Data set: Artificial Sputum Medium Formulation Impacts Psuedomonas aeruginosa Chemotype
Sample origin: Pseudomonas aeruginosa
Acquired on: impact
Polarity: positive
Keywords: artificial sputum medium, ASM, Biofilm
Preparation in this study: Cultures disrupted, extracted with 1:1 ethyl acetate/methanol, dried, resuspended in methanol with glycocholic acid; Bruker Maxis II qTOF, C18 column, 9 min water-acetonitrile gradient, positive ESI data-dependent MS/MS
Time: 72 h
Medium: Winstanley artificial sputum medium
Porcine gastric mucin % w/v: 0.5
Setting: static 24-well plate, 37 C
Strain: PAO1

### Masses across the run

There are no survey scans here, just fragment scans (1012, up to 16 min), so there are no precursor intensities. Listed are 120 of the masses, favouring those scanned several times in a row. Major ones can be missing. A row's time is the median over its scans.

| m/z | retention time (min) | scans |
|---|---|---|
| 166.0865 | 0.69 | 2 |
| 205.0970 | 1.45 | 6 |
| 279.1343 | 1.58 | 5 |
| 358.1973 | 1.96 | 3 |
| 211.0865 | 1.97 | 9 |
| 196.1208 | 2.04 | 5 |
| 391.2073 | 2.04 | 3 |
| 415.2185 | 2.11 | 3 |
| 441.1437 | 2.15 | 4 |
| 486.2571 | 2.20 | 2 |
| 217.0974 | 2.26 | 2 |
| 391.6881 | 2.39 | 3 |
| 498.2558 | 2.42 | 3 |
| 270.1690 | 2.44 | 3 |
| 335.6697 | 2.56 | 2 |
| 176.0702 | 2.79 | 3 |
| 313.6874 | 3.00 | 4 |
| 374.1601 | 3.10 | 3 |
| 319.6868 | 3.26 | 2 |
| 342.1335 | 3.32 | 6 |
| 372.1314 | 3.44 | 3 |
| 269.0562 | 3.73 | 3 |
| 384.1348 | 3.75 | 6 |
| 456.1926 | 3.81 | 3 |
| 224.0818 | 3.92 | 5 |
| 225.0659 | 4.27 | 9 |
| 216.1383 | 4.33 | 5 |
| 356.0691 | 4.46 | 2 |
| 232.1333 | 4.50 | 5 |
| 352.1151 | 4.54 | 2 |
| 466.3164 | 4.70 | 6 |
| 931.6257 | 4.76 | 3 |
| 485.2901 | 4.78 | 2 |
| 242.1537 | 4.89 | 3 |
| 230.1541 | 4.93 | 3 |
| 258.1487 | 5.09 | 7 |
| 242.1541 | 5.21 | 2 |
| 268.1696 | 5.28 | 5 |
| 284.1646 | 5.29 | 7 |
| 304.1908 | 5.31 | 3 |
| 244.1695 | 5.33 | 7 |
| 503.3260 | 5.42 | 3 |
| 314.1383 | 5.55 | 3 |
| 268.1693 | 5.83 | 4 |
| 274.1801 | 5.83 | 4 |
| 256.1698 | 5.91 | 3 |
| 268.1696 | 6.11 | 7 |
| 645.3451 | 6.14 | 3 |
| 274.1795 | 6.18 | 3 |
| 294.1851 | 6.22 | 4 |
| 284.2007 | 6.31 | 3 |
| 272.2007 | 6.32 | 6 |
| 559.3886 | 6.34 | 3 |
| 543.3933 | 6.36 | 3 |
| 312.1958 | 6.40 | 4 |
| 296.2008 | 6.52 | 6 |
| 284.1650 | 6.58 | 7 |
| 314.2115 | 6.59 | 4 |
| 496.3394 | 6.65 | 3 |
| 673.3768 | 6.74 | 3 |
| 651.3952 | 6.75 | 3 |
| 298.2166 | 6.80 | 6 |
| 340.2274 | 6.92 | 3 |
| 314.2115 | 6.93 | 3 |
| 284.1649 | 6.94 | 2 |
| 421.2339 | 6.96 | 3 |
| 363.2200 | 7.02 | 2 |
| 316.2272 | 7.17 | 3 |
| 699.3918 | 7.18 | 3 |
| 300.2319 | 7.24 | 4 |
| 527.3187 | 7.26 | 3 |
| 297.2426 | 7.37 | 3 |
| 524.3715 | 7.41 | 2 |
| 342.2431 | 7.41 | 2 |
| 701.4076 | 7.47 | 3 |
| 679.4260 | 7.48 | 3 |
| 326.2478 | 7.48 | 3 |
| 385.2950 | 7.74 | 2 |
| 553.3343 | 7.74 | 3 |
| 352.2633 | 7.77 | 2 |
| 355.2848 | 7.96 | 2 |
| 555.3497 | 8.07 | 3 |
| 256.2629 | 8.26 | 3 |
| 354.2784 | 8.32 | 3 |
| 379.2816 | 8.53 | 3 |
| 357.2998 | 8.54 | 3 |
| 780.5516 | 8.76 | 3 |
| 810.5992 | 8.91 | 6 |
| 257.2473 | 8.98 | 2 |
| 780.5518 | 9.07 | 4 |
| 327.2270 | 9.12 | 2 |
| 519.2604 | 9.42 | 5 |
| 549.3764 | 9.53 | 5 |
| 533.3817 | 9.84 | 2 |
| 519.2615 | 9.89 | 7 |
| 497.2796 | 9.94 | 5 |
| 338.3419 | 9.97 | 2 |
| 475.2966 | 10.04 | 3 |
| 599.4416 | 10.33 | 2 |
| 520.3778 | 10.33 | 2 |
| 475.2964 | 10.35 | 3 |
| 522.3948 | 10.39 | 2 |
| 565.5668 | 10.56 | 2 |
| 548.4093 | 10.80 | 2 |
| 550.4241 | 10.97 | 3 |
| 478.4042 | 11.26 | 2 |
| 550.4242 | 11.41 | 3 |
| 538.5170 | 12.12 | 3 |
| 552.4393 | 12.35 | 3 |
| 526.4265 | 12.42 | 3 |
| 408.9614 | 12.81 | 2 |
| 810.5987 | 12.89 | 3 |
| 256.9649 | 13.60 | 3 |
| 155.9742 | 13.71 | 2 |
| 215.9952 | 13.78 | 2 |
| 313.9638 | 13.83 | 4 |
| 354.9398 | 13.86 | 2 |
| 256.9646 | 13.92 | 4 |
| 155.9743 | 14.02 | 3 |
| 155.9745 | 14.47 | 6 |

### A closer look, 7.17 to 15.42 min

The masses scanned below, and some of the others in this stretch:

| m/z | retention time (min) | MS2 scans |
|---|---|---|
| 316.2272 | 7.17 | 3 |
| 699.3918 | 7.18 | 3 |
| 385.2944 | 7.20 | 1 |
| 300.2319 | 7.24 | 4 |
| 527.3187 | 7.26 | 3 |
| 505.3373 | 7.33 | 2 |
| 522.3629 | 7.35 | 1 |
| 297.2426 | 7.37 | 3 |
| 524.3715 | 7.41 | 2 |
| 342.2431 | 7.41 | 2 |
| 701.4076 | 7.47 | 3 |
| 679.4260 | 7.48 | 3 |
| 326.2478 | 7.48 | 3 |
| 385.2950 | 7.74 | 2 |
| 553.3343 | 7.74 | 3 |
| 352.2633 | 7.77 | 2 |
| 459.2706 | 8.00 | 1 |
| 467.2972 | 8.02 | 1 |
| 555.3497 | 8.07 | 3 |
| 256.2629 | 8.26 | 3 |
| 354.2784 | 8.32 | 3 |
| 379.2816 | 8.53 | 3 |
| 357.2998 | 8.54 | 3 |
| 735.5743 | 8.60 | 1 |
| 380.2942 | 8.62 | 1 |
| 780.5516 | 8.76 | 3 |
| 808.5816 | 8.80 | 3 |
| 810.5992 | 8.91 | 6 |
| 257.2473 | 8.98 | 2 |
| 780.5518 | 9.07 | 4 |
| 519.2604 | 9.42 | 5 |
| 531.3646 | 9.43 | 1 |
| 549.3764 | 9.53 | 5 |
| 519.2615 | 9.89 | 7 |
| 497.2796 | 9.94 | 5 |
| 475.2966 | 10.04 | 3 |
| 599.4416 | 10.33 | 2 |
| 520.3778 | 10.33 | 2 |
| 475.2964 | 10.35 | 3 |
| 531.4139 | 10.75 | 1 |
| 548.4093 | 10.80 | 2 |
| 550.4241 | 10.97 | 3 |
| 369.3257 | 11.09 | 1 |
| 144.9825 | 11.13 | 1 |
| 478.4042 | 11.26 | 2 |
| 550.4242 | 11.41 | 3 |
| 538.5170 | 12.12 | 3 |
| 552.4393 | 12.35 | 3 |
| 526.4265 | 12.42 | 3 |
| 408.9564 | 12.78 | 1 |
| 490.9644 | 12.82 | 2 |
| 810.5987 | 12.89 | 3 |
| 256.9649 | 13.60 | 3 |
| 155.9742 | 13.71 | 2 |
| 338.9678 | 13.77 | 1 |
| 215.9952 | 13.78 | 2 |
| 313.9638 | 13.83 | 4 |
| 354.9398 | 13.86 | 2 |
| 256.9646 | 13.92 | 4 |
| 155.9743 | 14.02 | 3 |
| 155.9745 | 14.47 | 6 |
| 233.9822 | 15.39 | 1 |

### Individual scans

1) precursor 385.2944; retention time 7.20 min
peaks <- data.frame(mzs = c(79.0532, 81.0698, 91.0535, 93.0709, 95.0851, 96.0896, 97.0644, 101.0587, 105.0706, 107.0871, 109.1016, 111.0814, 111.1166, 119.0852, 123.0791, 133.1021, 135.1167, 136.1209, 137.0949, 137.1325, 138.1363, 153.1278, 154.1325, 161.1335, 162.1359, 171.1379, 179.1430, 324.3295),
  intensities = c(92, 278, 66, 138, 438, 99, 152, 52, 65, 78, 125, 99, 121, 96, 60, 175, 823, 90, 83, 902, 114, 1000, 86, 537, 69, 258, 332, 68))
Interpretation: Best ion formula, uncertain: C22H41O5+.
Fragment ions: 79.0532 = C6H7+; 81.0698 = C6H9+; 91.0535 = C7H7+; 95.0851 = C7H11+; 97.0644 = C6H9O+; 101.0587 = C5H9O2+; 105.0706 = C8H9+; 109.1016 = C8H13+; 111.0814 = C7H11O+; 111.1166 = C8H15+; 119.0852 = C9H11+; 133.1021 = C10H13+; 135.1167 = C10H15+; 137.1325 = C10H17+; 153.1278 = C10H17O+; 171.1379 = C10H19O2+; 179.1430 = C12H19O+

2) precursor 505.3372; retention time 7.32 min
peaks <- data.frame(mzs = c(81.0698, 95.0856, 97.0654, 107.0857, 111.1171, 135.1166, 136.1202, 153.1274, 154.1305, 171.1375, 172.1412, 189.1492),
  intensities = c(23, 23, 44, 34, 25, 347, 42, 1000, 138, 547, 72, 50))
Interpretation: C26H48O9, seen as [M+H]+. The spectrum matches Rha-C10-C10, C(C(=O)OC(CCCCCCC)CC(=O)O)C(CCCCCCC)OC1OC(C)C(O)C(O)C1O (MSI level 2). A positional isomer or stereoisomer could give the same spectrum. Belongs to Fatty Acyls.
Fragment ions: 81.0698 = C6H9+; 95.0856 = C7H11+; 97.0654 = C6H9O+; 107.0857 = C8H11+; 111.1171 = C8H15+; 135.1166 = C10H15+; 153.1274 = C10H17O+; 171.1375 = C10H19O2+; 189.1492 = C10H21O3+

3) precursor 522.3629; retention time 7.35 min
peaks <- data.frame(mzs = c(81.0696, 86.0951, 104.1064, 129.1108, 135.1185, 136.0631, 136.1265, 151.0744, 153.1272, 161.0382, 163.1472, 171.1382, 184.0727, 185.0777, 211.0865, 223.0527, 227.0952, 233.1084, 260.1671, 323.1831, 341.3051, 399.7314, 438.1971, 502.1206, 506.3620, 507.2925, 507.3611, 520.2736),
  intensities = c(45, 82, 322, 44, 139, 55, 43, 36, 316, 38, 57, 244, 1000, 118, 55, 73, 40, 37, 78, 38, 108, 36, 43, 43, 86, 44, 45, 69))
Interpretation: Appears at about the same time as scan 2, and together they fit one molecule, C26H48O9, as [M+H]+ there and [M+NH4]+ here. From this scan alone: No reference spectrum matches. Formula: undetermined. Fragments with one fitting formula: 171.1382 C10H19O2+, 153.1272 C10H17O+, 104.1064 C5H14NO+.

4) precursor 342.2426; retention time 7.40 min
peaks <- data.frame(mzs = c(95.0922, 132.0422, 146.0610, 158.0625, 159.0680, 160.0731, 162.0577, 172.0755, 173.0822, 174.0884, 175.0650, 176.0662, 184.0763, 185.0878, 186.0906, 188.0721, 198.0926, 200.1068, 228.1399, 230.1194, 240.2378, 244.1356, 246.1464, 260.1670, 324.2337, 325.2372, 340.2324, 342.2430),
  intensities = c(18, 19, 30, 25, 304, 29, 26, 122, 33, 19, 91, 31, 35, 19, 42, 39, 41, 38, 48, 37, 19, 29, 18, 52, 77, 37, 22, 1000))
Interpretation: Composition C22H32NO2+; not identified further. This scan alone may not settle the call.
Fragment ions: 159.0680 = C10H9NO+•; 172.0755 = C11H10NO+; 184.0763 = C12H10NO+; 186.0906 = C12H12NO+; 200.1068 = C13H14NO+; 342.2430 = C22H32NO2+ precursor

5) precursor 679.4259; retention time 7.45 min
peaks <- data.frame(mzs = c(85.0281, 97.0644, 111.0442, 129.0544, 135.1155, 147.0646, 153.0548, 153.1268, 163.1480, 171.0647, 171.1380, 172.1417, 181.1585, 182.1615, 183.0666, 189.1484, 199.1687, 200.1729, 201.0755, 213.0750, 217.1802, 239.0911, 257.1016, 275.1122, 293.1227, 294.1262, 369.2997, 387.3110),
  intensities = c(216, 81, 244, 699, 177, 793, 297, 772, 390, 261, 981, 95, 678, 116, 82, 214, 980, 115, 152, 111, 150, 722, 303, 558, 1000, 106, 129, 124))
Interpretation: Tentatively CCCCCCCCCC(CC(=O)OC(CCCCCCC)CC(=O)O)OC1OC(C)C(O)C(O)C1OC1OC(C)C(O)C(O)C1O or a related isomer (C34H62O13, [M+H]+). Likely class: Fatty Acyls.
Possible structures for C34H62O13 [M+H]+ (probability): 18% CCCCCCCCCC(CC(=O)OC(CCCCCCC)CC(=O)O)OC1OC(C)C(O)C(O)C1OC1OC(C)C(O)C(O)C1O; 14% CCCCCCCCCC(CC(=O)O)OC(=O)CC(CCCCCCC)OC1OC(C)C(O)C(O)C1OC1OC(C)C(O)C(O)C1O; 68% none of these
Fragment ions: 85.0281 = C4H5O2+; 97.0644 = C6H9O+; 111.0442 = C6H7O2+; 129.0544 = C6H9O3+; 147.0646 = C6H11O4+; 153.0548 = C8H9O3+; 153.1268 = C10H17O+; 163.1480 = C12H19+; 171.0647 = C8H11O4+; 171.1380 = C10H19O2+; 181.1585 = C12H21O+; 189.1484 = C10H21O3+; 199.1687 = C12H23O2+; 201.0755 = C9H13O5+; 213.0750 = C10H13O5+; 217.1802 = C12H25O3+; 239.0911 = C12H15O5+; 257.1016 = C12H17O6+; 275.1122 = C12H19O7+; 293.1227 = C12H21O8+; 369.2997 = C22H41O4+; 387.3110 = C22H43O5+

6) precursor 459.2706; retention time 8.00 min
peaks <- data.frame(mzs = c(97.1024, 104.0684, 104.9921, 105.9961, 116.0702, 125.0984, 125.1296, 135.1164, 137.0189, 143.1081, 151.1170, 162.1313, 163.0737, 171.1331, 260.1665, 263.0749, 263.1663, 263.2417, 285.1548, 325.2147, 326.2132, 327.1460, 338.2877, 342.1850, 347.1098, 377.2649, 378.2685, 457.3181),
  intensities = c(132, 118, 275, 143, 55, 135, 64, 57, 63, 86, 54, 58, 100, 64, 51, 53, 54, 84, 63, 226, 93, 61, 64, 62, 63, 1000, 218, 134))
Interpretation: Best ion formula, uncertain: C25H40NaO6+. This scan alone may not settle the call.
Fragment ions: 135.1164 = C10H15+; 163.0737 = C8H12NaO2+; 377.2649 = C21H38NaO4+

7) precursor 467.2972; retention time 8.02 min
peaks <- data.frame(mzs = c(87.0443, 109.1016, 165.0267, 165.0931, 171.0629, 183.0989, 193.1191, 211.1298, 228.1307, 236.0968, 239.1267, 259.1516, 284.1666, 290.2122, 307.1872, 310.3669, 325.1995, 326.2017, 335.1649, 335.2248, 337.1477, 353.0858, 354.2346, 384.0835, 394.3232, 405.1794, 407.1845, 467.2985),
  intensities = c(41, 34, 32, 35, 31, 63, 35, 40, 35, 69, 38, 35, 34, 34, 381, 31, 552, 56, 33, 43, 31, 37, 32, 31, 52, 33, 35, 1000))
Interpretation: Best ion formula, uncertain: C24H44NaO7+.
Fragment ions: 87.0443 = C4H7O2+; 109.1016 = C8H13+; 171.0629 = C6H12NaO4+; 183.0989 = C8H16NaO3+; 193.1191 = C10H18NaO2+; 211.1298 = C10H20NaO3+; 239.1267 = C13H19O4+; 259.1516 = C11H24NaO5+; 307.1872 = C16H28NaO4+; 467.2985 = C24H44NaO7+ precursor

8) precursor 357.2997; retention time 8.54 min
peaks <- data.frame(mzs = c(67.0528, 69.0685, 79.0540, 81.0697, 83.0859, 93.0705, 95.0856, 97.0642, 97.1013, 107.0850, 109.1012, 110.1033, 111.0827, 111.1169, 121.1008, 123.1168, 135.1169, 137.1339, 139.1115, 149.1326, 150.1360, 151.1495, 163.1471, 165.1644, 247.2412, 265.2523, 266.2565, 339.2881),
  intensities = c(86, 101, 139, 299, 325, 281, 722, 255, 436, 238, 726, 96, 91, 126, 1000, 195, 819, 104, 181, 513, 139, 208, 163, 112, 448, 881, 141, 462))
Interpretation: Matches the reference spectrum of MG 18:1: C21H40O4, ion [M+H]+. Compound class: monoacylglycerol.
Fragment ions: 81.0697 = C6H9+; 83.0859 = C6H11+; 93.0705 = C7H9+; 95.0856 = C7H11+; 97.0642 = C6H9O+; 97.1013 = C7H13+; 107.0850 = C8H11+; 109.1012 = C8H13+; 111.1169 = C8H15+; 121.1008 = C9H13+; 123.1168 = C9H15+; 135.1169 = C10H15+; 139.1115 = C9H15O+; 149.1326 = C11H17+; 163.1471 = C12H19+; 165.1644 = C12H21+; 247.2412 = C18H31+; 265.2523 = C18H33O+; 339.2881 = C21H39O3+

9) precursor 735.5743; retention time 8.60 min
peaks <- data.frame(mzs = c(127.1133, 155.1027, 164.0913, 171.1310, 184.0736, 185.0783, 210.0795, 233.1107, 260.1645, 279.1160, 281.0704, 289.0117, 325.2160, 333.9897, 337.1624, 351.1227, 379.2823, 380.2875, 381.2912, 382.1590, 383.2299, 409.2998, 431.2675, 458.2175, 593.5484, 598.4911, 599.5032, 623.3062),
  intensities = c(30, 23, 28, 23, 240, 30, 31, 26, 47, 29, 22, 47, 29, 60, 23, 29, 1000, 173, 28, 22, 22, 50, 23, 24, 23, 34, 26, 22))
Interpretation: Comes out with scan 8, and together they fit one molecule, C21H40O4, as [M+H]+ there and [2M+Na]+ here. The ion is then C42H80NaO8+.
Fragment ions: 379.2823 = C21H40NaO4+

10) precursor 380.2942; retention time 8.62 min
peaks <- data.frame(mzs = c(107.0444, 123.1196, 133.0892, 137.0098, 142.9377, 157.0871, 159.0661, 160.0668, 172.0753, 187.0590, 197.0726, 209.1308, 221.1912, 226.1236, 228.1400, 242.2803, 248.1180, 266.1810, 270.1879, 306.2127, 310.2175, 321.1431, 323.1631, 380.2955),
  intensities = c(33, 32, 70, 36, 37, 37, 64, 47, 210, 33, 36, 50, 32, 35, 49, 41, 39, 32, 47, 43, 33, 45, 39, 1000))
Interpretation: Best ion formula, uncertain: C26H38NO+. This scan alone may not settle the call.

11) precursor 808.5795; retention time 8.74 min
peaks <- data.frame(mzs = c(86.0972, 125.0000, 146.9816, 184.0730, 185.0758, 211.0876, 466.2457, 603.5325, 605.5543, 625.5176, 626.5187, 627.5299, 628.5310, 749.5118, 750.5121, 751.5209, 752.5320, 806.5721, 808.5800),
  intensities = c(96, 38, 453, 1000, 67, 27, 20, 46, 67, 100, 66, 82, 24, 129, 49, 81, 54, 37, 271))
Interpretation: A weak lead: PC 38:6, C46H80NO8P, [M+H]+. The selected precursor is its M+2 isotope peak.

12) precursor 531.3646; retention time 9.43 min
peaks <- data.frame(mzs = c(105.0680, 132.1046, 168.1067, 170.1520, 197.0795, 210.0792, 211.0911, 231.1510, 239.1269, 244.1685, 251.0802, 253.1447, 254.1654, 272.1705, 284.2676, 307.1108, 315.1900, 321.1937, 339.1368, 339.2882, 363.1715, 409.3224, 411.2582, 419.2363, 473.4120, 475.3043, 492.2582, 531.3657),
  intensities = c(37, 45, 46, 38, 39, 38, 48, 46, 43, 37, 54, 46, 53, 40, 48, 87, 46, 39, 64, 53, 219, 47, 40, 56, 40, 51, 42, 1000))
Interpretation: Best ion formula, uncertain: C30H52NaO6+. This scan alone may not settle the call.

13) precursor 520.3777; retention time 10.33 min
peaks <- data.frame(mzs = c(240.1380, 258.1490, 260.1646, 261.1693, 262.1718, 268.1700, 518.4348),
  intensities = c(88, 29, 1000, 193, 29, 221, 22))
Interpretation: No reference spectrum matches. Tentative formulas, best first: C27H55NO6P+ 0.26.

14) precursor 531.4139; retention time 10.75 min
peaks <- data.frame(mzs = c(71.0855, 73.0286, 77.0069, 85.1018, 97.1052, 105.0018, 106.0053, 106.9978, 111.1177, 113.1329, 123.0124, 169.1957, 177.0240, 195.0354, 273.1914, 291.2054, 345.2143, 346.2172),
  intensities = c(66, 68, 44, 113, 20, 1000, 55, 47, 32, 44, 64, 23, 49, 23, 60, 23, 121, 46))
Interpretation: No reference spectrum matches. Formula: undetermined. Fragments with one fitting formula: 85.1018 C6H13+, 73.0286 C3H5O2+, 71.0855 C5H11+.

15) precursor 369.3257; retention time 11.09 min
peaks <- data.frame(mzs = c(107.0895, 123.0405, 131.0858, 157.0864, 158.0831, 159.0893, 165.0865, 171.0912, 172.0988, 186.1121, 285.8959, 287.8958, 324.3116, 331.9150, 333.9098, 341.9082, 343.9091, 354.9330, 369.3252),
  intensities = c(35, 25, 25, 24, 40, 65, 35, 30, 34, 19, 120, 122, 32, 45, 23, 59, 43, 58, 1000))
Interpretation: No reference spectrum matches. Formula: undetermined. Fragments with one fitting formula: 171.0912 C11H11N2+, 157.0864 C8H13O3+, 131.0858 C10H11+.

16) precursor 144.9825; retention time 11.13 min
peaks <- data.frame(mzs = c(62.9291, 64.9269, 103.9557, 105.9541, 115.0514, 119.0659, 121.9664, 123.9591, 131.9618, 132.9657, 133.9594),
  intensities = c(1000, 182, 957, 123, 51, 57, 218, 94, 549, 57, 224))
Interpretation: Reads as inorganic or metal-containing ion.

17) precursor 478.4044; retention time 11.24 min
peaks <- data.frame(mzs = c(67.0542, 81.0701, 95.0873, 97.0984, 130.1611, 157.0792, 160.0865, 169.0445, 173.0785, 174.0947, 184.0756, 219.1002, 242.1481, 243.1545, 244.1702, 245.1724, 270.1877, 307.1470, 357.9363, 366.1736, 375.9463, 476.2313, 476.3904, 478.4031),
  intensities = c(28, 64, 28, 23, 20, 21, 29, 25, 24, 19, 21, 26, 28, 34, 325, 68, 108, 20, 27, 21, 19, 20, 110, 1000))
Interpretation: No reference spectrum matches. Formula: undetermined. Fragments with one fitting formula: 160.0865 C9H10N3+, 81.0701 C6H9+, 67.0542 C5H7+.

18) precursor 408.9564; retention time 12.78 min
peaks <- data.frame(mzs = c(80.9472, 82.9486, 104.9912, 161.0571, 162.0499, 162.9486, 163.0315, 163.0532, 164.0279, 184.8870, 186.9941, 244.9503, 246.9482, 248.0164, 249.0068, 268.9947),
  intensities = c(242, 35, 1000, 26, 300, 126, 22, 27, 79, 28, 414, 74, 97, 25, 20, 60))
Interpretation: Likely salt cluster ion: C8H12O8ClNa6+.

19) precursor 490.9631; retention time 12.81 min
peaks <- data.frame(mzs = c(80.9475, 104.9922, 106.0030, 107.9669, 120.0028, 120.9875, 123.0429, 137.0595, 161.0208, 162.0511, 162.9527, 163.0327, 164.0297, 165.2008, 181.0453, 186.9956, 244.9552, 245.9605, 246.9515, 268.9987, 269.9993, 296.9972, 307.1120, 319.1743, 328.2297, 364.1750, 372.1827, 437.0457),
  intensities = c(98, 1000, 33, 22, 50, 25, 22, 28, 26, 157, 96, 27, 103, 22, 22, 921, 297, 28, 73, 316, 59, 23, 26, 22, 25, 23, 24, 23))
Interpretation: Likely salt cluster ion: C10H15O10ClNa7+.

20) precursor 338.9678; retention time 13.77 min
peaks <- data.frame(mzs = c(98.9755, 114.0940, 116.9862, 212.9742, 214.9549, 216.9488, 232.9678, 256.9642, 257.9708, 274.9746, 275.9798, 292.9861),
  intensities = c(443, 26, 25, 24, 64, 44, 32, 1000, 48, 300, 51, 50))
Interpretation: Reads as inorganic or metal-containing ion.

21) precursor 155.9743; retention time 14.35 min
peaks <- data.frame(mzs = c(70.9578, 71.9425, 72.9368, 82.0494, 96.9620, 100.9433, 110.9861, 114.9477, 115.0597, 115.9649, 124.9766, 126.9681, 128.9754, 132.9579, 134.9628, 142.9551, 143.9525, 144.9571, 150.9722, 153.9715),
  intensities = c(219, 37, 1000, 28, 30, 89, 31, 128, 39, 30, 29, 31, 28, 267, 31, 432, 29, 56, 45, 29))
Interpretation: Reads as inorganic or metal-containing ion.

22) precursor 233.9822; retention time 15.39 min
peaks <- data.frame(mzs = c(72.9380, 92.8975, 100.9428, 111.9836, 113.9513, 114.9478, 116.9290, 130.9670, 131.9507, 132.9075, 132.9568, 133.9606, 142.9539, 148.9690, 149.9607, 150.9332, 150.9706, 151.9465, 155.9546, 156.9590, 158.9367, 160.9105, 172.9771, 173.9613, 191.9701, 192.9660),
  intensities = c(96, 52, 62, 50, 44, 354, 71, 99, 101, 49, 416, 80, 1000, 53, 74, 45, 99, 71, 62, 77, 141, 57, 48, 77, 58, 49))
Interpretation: Reads as inorganic or metal-containing ion.

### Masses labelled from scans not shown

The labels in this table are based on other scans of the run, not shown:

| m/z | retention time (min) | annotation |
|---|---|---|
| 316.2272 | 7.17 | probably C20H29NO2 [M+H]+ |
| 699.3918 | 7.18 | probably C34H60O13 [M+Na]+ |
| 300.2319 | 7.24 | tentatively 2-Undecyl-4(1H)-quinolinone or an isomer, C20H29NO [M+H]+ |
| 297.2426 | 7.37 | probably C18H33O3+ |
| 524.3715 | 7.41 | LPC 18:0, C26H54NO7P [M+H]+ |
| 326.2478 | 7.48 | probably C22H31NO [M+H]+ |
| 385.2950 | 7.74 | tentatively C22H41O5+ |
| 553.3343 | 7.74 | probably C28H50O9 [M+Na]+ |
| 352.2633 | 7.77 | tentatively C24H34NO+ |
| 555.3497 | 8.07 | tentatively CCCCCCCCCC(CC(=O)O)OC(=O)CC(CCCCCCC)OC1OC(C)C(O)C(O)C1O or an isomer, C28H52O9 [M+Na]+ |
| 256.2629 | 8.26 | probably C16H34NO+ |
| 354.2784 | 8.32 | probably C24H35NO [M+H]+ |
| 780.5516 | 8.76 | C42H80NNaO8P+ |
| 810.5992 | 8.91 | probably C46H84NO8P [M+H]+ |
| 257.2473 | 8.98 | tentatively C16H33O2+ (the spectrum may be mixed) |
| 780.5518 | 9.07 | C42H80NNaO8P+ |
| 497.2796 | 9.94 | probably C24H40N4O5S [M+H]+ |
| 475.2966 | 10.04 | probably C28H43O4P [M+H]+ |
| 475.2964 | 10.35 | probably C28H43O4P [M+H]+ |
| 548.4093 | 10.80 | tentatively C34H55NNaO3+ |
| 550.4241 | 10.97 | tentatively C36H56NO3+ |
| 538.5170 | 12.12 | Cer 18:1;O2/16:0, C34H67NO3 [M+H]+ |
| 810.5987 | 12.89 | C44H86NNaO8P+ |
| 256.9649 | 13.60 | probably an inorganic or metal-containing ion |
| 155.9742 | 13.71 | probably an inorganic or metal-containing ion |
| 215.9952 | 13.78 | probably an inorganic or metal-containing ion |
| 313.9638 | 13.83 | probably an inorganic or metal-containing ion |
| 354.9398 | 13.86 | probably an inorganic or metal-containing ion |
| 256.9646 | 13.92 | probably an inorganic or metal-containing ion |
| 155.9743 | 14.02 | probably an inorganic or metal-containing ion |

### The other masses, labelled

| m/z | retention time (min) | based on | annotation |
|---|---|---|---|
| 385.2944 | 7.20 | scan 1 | tentatively C22H41O5+ |
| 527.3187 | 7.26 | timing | probably [M+Na]+ of the molecule that gives 505.3373 (putatively Rha-C10-C10 or an isomer) |
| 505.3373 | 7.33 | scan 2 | putatively Rha-C10-C10 or an isomer, C26H48O9 [M+H]+ |
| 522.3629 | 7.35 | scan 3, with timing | probably [M+NH4]+ of the molecule that gives 505.3373 (putatively Rha-C10-C10 or an isomer) |
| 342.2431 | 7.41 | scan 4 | probably C22H32NO2+ |
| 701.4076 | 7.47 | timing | probably [M+Na]+ of the molecule that gives 679.4260 (C34H62O13) |
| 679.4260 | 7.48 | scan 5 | tentatively CCCCCCCCCC(CC(=O)OC(CCCCCCC)CC(=O)O)OC1OC(C)C(O)C(O)C1OC1OC(C)C(O)C(O)C1O or an isomer, C34H62O13 [M+H]+ |
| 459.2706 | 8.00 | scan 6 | tentatively C25H40NaO6+ |
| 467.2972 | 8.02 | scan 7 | tentatively C24H44NaO7+ |
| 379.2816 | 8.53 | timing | probably [M+Na]+ of the molecule that gives 357.2998 (putatively MG 18:1) |
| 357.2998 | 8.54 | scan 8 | putatively MG 18:1, C21H40O4 [M+H]+ |
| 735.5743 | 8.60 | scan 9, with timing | probably [2M+Na]+ of the molecule that gives 357.2998 (putatively MG 18:1) |
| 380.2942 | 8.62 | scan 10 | tentatively C26H38NO+ |
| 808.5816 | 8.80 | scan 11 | perhaps an isotope peak of C46H81NO8P+ |
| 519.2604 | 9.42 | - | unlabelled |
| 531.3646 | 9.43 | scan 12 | tentatively C30H52NaO6+ |
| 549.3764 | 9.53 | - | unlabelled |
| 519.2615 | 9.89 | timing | probably [M+Na]+ of the molecule that gives 497.2796 (C24H40N4O5S) |
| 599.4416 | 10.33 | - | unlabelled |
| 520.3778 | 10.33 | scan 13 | unlabelled |
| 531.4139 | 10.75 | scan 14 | unlabelled |
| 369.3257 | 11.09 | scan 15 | unlabelled |
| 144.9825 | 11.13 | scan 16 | probably an inorganic or metal-containing ion |
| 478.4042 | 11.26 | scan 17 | unlabelled |
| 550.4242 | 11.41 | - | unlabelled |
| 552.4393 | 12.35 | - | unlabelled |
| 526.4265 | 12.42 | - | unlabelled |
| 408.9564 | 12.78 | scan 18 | probably a salt cluster ion |
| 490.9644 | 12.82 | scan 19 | probably a salt cluster ion |
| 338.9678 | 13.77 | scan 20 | probably an inorganic or metal-containing ion |
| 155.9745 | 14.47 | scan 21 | probably an inorganic or metal-containing ion |
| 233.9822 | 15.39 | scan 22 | probably an inorganic or metal-containing ion |

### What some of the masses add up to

- At 7.33 min, 3 masses probably come from one molecule, putatively Rha-C10-C10 or an isomer (C26H48O9): 505.3373 [M+H]+, 527.3187 [M+Na]+ and 522.3629 [M+NH4]+.
- At 7.48 min, 2 masses probably come from one molecule, tentatively CCCCCCCCCC(CC(=O)OC(CCCCCCC)CC(=O)O)OC1OC(C)C(O)C(O)C1OC1OC(C)C(O)C(O)C1O or an isomer (C34H62O13): 679.4260 [M+H]+ and 701.4076 [M+Na]+.
- At 8.54 min, 3 masses probably come from one molecule, putatively MG 18:1 (C21H40O4): 357.2998 [M+H]+, 379.2816 [M+Na]+ and 735.5743 [2M+Na]+.
- At 9.94 min, 2 masses probably come from one molecule, C24H40N4O5S: 497.2796 [M+H]+ and 519.2615 [M+Na]+.